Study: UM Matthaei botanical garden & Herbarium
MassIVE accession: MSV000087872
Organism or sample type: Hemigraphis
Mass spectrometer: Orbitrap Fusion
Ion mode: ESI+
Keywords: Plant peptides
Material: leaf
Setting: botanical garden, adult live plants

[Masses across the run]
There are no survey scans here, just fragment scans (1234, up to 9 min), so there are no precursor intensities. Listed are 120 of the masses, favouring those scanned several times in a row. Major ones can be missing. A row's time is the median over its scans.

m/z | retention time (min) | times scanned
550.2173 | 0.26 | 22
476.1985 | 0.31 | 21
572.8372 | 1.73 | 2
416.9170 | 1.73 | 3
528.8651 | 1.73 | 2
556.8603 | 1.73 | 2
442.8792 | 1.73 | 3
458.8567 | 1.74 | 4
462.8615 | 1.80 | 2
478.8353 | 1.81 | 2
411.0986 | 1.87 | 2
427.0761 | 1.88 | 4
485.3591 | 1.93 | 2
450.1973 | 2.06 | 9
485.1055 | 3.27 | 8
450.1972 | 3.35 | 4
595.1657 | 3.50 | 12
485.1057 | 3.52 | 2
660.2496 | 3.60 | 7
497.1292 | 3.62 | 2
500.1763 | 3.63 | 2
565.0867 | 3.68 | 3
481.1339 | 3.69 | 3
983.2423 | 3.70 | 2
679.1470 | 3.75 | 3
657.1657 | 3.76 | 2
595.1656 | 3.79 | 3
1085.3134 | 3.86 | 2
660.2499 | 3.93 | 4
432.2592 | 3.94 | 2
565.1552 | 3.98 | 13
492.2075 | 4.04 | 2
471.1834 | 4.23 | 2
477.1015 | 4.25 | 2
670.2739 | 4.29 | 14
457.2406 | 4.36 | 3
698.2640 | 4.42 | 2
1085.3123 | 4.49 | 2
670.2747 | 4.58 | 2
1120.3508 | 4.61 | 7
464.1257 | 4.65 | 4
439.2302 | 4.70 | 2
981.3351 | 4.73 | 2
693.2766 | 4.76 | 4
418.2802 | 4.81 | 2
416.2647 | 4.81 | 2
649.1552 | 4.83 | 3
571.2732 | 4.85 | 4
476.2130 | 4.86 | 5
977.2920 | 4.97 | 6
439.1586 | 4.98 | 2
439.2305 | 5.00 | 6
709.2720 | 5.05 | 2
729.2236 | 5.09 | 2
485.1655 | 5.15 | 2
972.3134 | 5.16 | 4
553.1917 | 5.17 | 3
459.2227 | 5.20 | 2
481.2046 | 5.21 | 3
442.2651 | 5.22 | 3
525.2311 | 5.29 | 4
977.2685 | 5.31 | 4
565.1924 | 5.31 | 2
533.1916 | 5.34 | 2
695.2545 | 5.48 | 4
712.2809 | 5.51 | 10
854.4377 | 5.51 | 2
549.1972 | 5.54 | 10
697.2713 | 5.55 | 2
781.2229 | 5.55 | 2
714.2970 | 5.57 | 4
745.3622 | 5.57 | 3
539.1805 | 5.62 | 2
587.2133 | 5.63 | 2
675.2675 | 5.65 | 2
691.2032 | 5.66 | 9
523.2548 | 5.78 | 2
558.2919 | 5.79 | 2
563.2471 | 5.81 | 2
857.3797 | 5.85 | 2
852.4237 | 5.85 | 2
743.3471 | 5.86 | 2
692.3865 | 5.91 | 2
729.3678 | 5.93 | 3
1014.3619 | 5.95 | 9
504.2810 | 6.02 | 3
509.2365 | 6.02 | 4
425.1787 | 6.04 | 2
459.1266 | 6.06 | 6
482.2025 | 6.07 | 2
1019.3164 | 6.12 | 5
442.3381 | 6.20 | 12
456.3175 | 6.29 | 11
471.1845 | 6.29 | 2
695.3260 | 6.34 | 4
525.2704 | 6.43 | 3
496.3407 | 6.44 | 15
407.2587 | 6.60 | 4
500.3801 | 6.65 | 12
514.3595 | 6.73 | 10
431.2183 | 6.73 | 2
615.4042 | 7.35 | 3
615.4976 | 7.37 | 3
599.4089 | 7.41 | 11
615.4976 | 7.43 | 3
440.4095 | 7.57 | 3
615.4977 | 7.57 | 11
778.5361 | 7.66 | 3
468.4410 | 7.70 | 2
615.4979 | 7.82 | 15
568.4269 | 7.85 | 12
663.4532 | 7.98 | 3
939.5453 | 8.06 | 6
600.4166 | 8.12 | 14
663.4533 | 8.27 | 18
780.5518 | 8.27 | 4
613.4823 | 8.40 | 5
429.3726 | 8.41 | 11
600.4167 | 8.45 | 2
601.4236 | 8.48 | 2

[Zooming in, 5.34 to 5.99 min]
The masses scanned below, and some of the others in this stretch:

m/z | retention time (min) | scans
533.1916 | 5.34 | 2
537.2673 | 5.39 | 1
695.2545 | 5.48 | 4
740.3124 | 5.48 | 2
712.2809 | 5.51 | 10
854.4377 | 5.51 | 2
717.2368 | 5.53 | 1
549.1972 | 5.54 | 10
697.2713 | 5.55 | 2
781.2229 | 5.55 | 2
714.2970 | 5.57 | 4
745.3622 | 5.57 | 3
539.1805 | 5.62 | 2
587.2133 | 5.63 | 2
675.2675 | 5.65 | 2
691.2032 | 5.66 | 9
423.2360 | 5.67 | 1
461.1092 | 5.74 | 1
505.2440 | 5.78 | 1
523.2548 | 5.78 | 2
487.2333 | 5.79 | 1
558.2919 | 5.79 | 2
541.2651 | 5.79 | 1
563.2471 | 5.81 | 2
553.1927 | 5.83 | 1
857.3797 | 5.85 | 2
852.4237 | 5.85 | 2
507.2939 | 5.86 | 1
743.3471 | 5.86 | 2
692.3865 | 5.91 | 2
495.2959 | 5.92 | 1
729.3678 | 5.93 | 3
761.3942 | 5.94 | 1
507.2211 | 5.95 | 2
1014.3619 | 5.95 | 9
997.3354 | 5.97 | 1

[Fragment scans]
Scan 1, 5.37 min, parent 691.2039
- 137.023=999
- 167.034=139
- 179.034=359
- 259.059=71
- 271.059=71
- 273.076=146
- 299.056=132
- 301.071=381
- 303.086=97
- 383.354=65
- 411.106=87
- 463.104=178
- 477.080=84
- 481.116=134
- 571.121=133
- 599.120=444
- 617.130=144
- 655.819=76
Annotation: Candidate ion formulas, none certain: C36H35O14+ 0.25. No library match.

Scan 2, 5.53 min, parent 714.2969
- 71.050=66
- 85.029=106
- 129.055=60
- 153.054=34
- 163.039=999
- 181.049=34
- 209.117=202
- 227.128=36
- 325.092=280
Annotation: Ion C33H48NO16+, likely [M+NH4]+ of C33H44O16; structure open.
Annotated peaks:
  71.050 C4H7O+
  85.029 C4H5O2+
  129.055 C6H9O3+
  163.039 C9H7O3+
  209.117 C12H17O3+
  325.092 C15H17O8+

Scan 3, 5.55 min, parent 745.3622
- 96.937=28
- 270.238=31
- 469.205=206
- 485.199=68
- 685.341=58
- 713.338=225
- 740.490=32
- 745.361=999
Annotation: Losses from the precursor: CH4O to 713.338, C2H4O2 to 685.341. Formula: undetermined. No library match.

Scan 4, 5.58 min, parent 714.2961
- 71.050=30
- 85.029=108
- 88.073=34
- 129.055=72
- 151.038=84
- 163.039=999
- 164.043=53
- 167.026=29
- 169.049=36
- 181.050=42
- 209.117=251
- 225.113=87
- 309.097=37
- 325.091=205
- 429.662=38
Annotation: Ion C33H48NO16+, likely [M+NH4]+ of C33H44O16; structure open.
Annotated peaks:
  85.029 C4H5O2+
  129.055 C6H9O3+
  151.038 C8H7O3+
  163.039 C9H7O3+
  181.050 C9H9O4+
  209.117 C12H17O3+
  225.113 C12H17O4+
  325.091 C15H17O8+

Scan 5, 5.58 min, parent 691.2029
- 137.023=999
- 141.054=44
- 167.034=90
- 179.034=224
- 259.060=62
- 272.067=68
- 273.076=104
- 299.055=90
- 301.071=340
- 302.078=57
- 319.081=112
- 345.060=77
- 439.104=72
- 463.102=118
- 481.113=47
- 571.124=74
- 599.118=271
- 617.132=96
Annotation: Candidate ion formulas, none certain: C36H35O14+ 0.70. Top candidate: [M+H]+ of C36H34O14. If C36H35O14+: assigned product ions: 617.132 C32H25O13+, 571.124 C31H23O11+, 481.113 C25H21O10+, 463.102 C25H19O9+, 439.104 C23H19O9+, 345.060 C17H13O8+, 319.081 C16H15O7+, 301.071 C16H13O6+, 299.055 C16H11O6+, 273.076 C15H13O5+, 259.060 C14H11O5+, 179.034 C9H7O4+, 167.034 C8H7O4+, 141.054 C7H9O3+, 137.023 C7H5O3+. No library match.

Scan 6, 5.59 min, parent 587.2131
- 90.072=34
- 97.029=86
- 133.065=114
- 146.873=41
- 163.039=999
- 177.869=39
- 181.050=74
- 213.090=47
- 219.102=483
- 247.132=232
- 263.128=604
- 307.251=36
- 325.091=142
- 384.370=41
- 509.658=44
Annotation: The ion is C30H35O12+.
Chance of each structure for C30H34O12 [M+H]+:
  C=C1CC(O)C2C(=C)C(=O)OC2C2C(=C)C(OC3OC(CO)C(OC(=O)C=Cc4ccc(O)c(O)c4)C(O)C3O)CC12: 0.11
  C=C1CC(O)C2C(=C)C(=O)OC2C2C(=C)C(OC3OC(CO)C(O)C(OC(=O)C=Cc4ccc(O)c(O)c4)C3O)CC12: 0.09
  none of these: 0.80
Annotated peaks:
  97.029 C5H5O2+
  133.065 C9H9O+
  163.039 C9H7O3+
  181.050 C9H9O4+
  219.102 C13H15O3+
  247.132 C15H19O3+
  263.128 C15H19O4+
  325.091 C15H17O8+

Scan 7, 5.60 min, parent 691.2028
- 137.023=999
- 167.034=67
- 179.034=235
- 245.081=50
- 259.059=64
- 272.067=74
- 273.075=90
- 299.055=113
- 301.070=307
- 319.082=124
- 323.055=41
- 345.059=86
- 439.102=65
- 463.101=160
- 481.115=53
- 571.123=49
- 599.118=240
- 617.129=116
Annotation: Formula: undetermined. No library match.

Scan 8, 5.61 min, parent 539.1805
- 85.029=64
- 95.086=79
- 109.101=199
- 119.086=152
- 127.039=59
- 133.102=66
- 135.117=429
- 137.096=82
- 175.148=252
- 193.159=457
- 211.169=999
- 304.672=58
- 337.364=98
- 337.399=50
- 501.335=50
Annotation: Ion C22H35O13S+, likely [M+H]+ of C22H34O13S; structure open. Class: Fatty Acyls.
Annotated peaks:
  85.029 C4H5O2+
  95.086 C7H11+
  109.101 C8H13+
  119.086 C9H11+
  127.039 C6H7O3+
  133.102 C10H13+
  135.117 C10H15+
  137.096 C9H13O+
  175.148 C13H19+
  193.159 C13H21O+
  211.169 C13H23O2+

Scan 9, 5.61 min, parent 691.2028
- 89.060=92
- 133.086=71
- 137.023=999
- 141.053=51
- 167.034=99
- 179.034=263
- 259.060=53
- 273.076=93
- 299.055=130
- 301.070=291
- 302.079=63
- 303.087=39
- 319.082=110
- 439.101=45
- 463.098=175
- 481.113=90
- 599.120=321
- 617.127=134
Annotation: Low-mass fragments fit 133.086 C6H13O3+, 89.060 C4H9O2+. Formula: undetermined. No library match.

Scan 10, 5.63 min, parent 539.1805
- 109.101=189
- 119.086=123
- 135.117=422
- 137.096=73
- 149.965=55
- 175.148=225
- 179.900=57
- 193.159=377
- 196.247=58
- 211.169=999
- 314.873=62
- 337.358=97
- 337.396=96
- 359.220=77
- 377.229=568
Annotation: Ion C22H35O13S+, likely [M+H]+ of C22H34O13S; structure open.
Annotated peaks:
  109.101 C8H13+
  119.086 C9H11+
  135.117 C10H15+
  137.096 C9H13O+
  175.148 C13H19+
  193.159 C13H21O+
  211.169 C13H23O2+

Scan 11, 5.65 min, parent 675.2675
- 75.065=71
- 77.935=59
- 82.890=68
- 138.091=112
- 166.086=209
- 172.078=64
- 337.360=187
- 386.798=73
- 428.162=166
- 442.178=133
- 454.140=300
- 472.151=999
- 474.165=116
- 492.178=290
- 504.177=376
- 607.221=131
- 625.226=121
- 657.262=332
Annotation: Ion C35H39N4O10+, likely [M+H]+ of C35H38N4O10; structure open. Class: Tetrapyrroles and derivatives.
Annotated peaks:
  138.091 C8H12NO+
  166.086 C9H12NO2+
  428.162 C25H22N3O4+
  454.140 C26H20N3O5+
  472.151 C26H22N3O6+
  474.165 C26H24N3O6+
  492.178 C26H26N3O7+
  504.177 C27H26N3O7+
  607.221 C34H31N4O7+

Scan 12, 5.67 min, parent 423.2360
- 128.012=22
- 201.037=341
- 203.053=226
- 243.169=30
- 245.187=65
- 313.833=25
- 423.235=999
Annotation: Ion C21H36NaO7+, likely [M+Na]+ of C21H36O7; structure open.
Annotated peaks:
  201.037 C6H10NaO6+
  203.053 C6H12NaO6+
  245.187 C15H26NaO+
  423.235 precursor

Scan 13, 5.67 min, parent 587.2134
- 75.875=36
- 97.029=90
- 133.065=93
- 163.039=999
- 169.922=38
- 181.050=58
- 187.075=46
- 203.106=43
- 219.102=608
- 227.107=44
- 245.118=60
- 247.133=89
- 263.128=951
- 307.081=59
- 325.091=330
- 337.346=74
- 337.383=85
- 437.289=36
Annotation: The ion is C30H35O12+.
Chance of each structure for C30H34O12 [M+H]+:
  C=C1CC(O)C2C(=C)C(=O)OC2C2C(=C)C(OC3OC(CO)C(OC(=O)C=Cc4ccc(O)c(O)c4)C(O)C3O)CC12: 0.11
  C=C1CC(O)C2C(=C)C(=O)OC2C2C(=C)C(OC3OC(CO)C(O)C(OC(=O)C=Cc4ccc(O)c(O)c4)C3O)CC12: 0.09
  none of these: 0.80
Annotated peaks:
  97.029 C5H5O2+
  133.065 C9H9O+
  163.039 C9H7O3+
  181.050 C9H9O4+
  187.075 C12H11O2+
  203.106 C13H15O2+
  219.102 C13H15O3+
  227.107 C15H15O2+
  245.118 C15H17O3+
  247.133 C15H19O3+
  263.128 C15H19O4+
  307.081 C15H15O7+
  325.091 C15H17O8+

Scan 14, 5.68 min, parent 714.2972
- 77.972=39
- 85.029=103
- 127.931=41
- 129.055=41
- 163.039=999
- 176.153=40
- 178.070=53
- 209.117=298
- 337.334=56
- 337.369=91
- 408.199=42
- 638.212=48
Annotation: Ion C33H48NO16+, likely [M+NH4]+ of C33H44O16; structure open.
Annotated peaks:
  85.029 C4H5O2+
  129.055 C6H9O3+
  163.039 C9H7O3+
  209.117 C12H17O3+

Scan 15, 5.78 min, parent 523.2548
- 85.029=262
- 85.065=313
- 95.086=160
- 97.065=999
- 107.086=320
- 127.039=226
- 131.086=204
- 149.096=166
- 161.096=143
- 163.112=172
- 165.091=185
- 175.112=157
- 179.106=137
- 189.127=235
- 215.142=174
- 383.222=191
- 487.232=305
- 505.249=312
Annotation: Ion formula probably C27H39O10+.
Annotated peaks:
  85.029 C4H5O2+
  85.065 C5H9O+
  95.086 C7H11+
  97.065 C6H9O+
  107.086 C8H11+
  127.039 C6H7O3+
  131.086 C10H11+
  149.096 C10H13O+
  161.096 C11H13O+
  163.112 C11H15O+
  165.091 C10H13O2+
  175.112 C12H15O+
  179.106 C11H15O2+
  189.127 C13H17O+
  215.142 C15H19O+
  383.222 C24H31O4+
  487.232 C27H35O8+ (loss of 2 H2O)

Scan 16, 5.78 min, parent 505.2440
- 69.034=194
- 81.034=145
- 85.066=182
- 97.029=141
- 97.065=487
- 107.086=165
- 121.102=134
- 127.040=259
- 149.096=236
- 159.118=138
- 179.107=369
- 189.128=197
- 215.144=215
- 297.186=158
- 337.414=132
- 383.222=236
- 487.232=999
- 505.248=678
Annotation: Candidate ion formulas, none certain: C27H37O9+ 0.80; C28H33N4O5+ 0.12. If C27H37O9+: assigned product ions: 487.232 C27H35O8+, 383.222 C24H31O4+, 297.186 C20H25O2+, 215.144 C15H19O+, 189.128 C13H17O+, 179.107 C11H15O2+, 159.118 C12H15+, 149.096 C10H13O+, 127.040 C6H7O3+, 121.102 C9H13+, 107.086 C8H11+, 97.065 C6H9O+, 97.029 C5H5O2+, 85.066 C5H9O+, 81.034 C5H5O+, 69.034 C4H5O+. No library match.

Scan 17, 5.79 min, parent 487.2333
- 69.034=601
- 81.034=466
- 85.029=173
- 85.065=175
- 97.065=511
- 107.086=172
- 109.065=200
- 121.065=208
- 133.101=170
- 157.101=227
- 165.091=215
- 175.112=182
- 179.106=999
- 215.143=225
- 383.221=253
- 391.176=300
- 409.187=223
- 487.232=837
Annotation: Ion formula probably C27H35O8+.
Annotated peaks:
  69.034 C4H5O+
  81.034 C5H5O+
  85.029 C4H5O2+
  85.065 C5H9O+
  97.065 C6H9O+
  107.086 C8H11+
  109.065 C7H9O+
  121.065 C8H9O+
  133.101 C10H13+
  157.101 C12H13+
  165.091 C10H13O2+
  175.112 C12H15O+
  179.106 C11H15O2+
  215.143 C15H19O+
  383.221 C24H31O4+
  391.176 C21H27O7+ (loss of C6H8O)
  409.187 C21H29O8+ (loss of C6H6)
  487.232 precursor

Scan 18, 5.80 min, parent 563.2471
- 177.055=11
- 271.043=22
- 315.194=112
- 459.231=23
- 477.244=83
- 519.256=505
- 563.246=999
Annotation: Ion C27H40NaO11+, likely [M+Na]+ of C27H40O11; structure open.
Annotated peaks:
  271.043 C9H12NaO8+
  315.194 C18H28NaO3+
  519.256 C26H40NaO9+ (loss of CO2)
  563.246 precursor

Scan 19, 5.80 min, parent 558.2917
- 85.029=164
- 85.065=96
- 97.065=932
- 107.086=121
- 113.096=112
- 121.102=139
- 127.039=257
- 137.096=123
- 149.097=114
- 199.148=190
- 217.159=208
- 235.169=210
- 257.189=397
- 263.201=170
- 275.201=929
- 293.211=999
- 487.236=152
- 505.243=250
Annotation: Elutes with scan 18, and the two masses fit one molecule, C27H40O11, as [M+Na]+ there and [M+NH4]+ here. Going by this scan only: Candidate ion formulas, none certain: C27H44NO11+ 0.76; C28H48NO6S2+ 0.08. Top candidate: [M+NH4]+ of C27H40O11. If C27H44NO11+: fragment formulas: 505.243 C27H37O9+, 293.211 C18H29O3+, 275.201 C18H27O2+, 263.201 C17H27O2+, 257.189 C18H25O+, 235.169 C15H23O2+, 217.159 C15H21O+, 199.148 C15H19+, 149.097 C10H13O+, 137.096 C9H13O+, 127.039 C6H7O3+, 121.102 C9H13+, 113.096 C7H13O+, 107.086 C8H11+, 97.065 C6H9O+, 85.065 C5H9O+, 85.029 C4H5O2+. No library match.

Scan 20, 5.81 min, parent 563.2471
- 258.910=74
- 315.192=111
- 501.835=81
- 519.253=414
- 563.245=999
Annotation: The ion is C27H40NaO11+. A better scan would help confirm this.

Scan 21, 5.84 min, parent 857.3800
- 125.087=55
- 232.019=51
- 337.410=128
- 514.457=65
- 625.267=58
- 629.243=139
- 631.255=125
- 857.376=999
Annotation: Ion formula probably C39H62NaO19+. Another ion of the same compound would help confirm this.
Annotated peaks:
  625.267 C25H46NaO16+
  631.255 C27H44NaO15+
  857.376 precursor

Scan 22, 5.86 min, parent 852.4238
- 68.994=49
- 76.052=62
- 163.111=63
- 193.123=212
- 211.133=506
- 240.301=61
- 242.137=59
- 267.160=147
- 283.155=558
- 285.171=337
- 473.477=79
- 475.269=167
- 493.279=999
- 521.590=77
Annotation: Ion C39H66NO19+, likely [M+NH4]+ of C39H62O19; structure open.
Annotated peaks:
  163.111 C11H15O+
  193.123 C12H17O2+
  211.133 C12H19O3+
  267.160 C15H23O4+
  283.155 C15H23O5+
  285.171 C15H25O5+
  475.269 C27H39O7+
  493.279 C27H41O8+

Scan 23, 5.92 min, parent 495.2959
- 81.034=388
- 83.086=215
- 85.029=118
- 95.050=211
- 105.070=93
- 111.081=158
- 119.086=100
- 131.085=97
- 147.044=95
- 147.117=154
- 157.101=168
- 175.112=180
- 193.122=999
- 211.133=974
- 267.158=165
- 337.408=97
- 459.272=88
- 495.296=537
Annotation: Ion formula probably C27H43O8+.
Annotated peaks:
  81.034 C5H5O+
  83.086 C6H11+
  85.029 C4H5O2+
  95.050 C6H7O+
  105.070 C8H9+
  111.081 C7H11O+
  119.086 C9H11+
  131.085 C10H11+
  147.044 C9H7O2+
  147.117 C11H15+
  157.101 C12H13+
  175.112 C12H15O+
  193.122 C12H17O2+
  211.133 C12H19O3+
  267.158 C15H23O4+
  495.296 precursor

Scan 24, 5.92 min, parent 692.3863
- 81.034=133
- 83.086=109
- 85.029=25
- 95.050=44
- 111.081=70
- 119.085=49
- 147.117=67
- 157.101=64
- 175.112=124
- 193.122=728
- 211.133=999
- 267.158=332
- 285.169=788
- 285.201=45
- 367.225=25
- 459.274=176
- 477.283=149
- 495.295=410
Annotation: Likely the lipid MGDG 24:4;O4 (C33H54O14, [M+NH4]+).
Annotated peaks:
  81.034 C5H5O+
  83.086 C6H11+
  95.050 C6H7O+
  111.081 C7H11O+
  119.085 C9H11+
  147.117 C11H15+
  157.101 C12H13+
  175.112 C12H15O+
  193.122 C12H17O2+
  211.133 C12H19O3+
  267.158 C15H23O4+
  285.169 C15H25O5+
  495.295 C27H43O8+

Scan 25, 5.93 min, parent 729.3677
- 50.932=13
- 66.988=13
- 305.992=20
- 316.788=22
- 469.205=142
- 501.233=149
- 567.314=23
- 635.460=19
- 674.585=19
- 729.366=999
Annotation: Losses from the precursor: C6H10O5 to 567.314. Candidate ion formulas, none certain: C34H58NaO15+ 0.43. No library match.

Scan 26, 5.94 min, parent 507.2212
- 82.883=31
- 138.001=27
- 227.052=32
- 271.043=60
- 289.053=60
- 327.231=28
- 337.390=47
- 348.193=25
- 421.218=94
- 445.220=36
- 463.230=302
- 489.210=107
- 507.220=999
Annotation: Ion C24H36NaO10+, likely [M+Na]+ of C24H36O10; structure open.
Annotated peaks:
  227.052 C8H12NaO6+
  271.043 C9H12NaO8+
  289.053 C9H14NaO9+
  421.218 C21H34NaO7+ (loss of C3H2O3)
  445.220 C23H34NaO7+ (loss of CH2O3)
  463.230 C23H36NaO8+ (loss of CO2)
  489.210 C24H34NaO9+ (loss of H2O)
  507.220 precursor

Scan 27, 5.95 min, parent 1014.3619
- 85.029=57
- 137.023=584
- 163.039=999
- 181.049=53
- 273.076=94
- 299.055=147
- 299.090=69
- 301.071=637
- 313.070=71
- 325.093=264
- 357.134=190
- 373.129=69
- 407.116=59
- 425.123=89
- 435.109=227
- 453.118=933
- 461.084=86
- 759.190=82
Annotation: Low-mass fragments fit 85.029 C4H5O2+. Formula: undetermined. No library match.

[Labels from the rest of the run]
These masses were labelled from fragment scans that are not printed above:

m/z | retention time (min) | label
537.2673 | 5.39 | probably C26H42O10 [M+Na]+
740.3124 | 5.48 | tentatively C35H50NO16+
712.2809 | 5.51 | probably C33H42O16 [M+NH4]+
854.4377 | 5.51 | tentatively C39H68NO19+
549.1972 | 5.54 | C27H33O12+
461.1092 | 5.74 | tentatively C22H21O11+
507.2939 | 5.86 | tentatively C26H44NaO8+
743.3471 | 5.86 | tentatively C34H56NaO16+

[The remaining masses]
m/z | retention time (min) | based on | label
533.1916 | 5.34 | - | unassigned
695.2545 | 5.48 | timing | probably [M+H]+ of the molecule that gives 712.2809 (C33H42O16)
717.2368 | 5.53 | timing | probably [M+Na]+ of the molecule that gives 712.2809 (C33H42O16)
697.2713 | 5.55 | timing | probably [M+H]+ of the molecule that gives 714.2970 (C33H44O16)
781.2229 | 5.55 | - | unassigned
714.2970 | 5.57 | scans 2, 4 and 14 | probably C33H44O16 [M+NH4]+
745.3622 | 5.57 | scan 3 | unassigned
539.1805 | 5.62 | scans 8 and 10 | probably C22H34O13S [M+H]+
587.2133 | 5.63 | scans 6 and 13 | C30H35O12+
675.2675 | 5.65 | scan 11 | probably C35H38N4O10 [M+H]+
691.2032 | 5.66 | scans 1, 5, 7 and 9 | unassigned
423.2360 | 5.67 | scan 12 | probably C21H36O7 [M+Na]+
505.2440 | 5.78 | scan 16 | unassigned
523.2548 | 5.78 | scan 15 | tentatively C27H39O10+
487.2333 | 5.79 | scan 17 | tentatively C27H35O8+
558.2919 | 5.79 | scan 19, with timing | probably [M+NH4]+ of the molecule that gives 563.2471 (C27H40O11)
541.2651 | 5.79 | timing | probably [M+H]+ of the molecule that gives 563.2471 (C27H40O11)
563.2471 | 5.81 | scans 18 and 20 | probably C27H40O11 [M+Na]+
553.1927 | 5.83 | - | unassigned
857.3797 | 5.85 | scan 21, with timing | probably [M+Na]+ of the molecule that gives 852.4237 (C39H62O19)
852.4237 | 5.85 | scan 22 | probably C39H62O19 [M+NH4]+
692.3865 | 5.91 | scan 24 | likely MGDG 24:4;O4, C33H54O14 [M+NH4]+
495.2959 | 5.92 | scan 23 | tentatively C27H43O8+
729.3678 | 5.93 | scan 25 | unassigned
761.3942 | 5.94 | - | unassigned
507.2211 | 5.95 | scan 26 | probably C24H36O10 [M+Na]+
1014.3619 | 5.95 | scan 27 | unassigned
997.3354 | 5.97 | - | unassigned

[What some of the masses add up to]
- At 5.51 min, 3 masses probably come from one molecule, C33H42O16: 712.2809 [M+NH4]+, 695.2545 [M+H]+ and 717.2368 [M+Na]+.
- At 5.57 min, 2 masses probably come from one molecule, C33H44O16: 714.2970 [M+NH4]+ and 697.2713 [M+H]+.
- At 5.81 min, 3 masses probably come from one molecule, C27H40O11: 563.2471 [M+Na]+, 541.2651 [M+H]+ and 558.2919 [M+NH4]+.
- At 5.85 min, 2 masses probably come from one molecule, C39H62O19: 852.4237 [M+NH4]+ and 857.3797 [M+Na]+.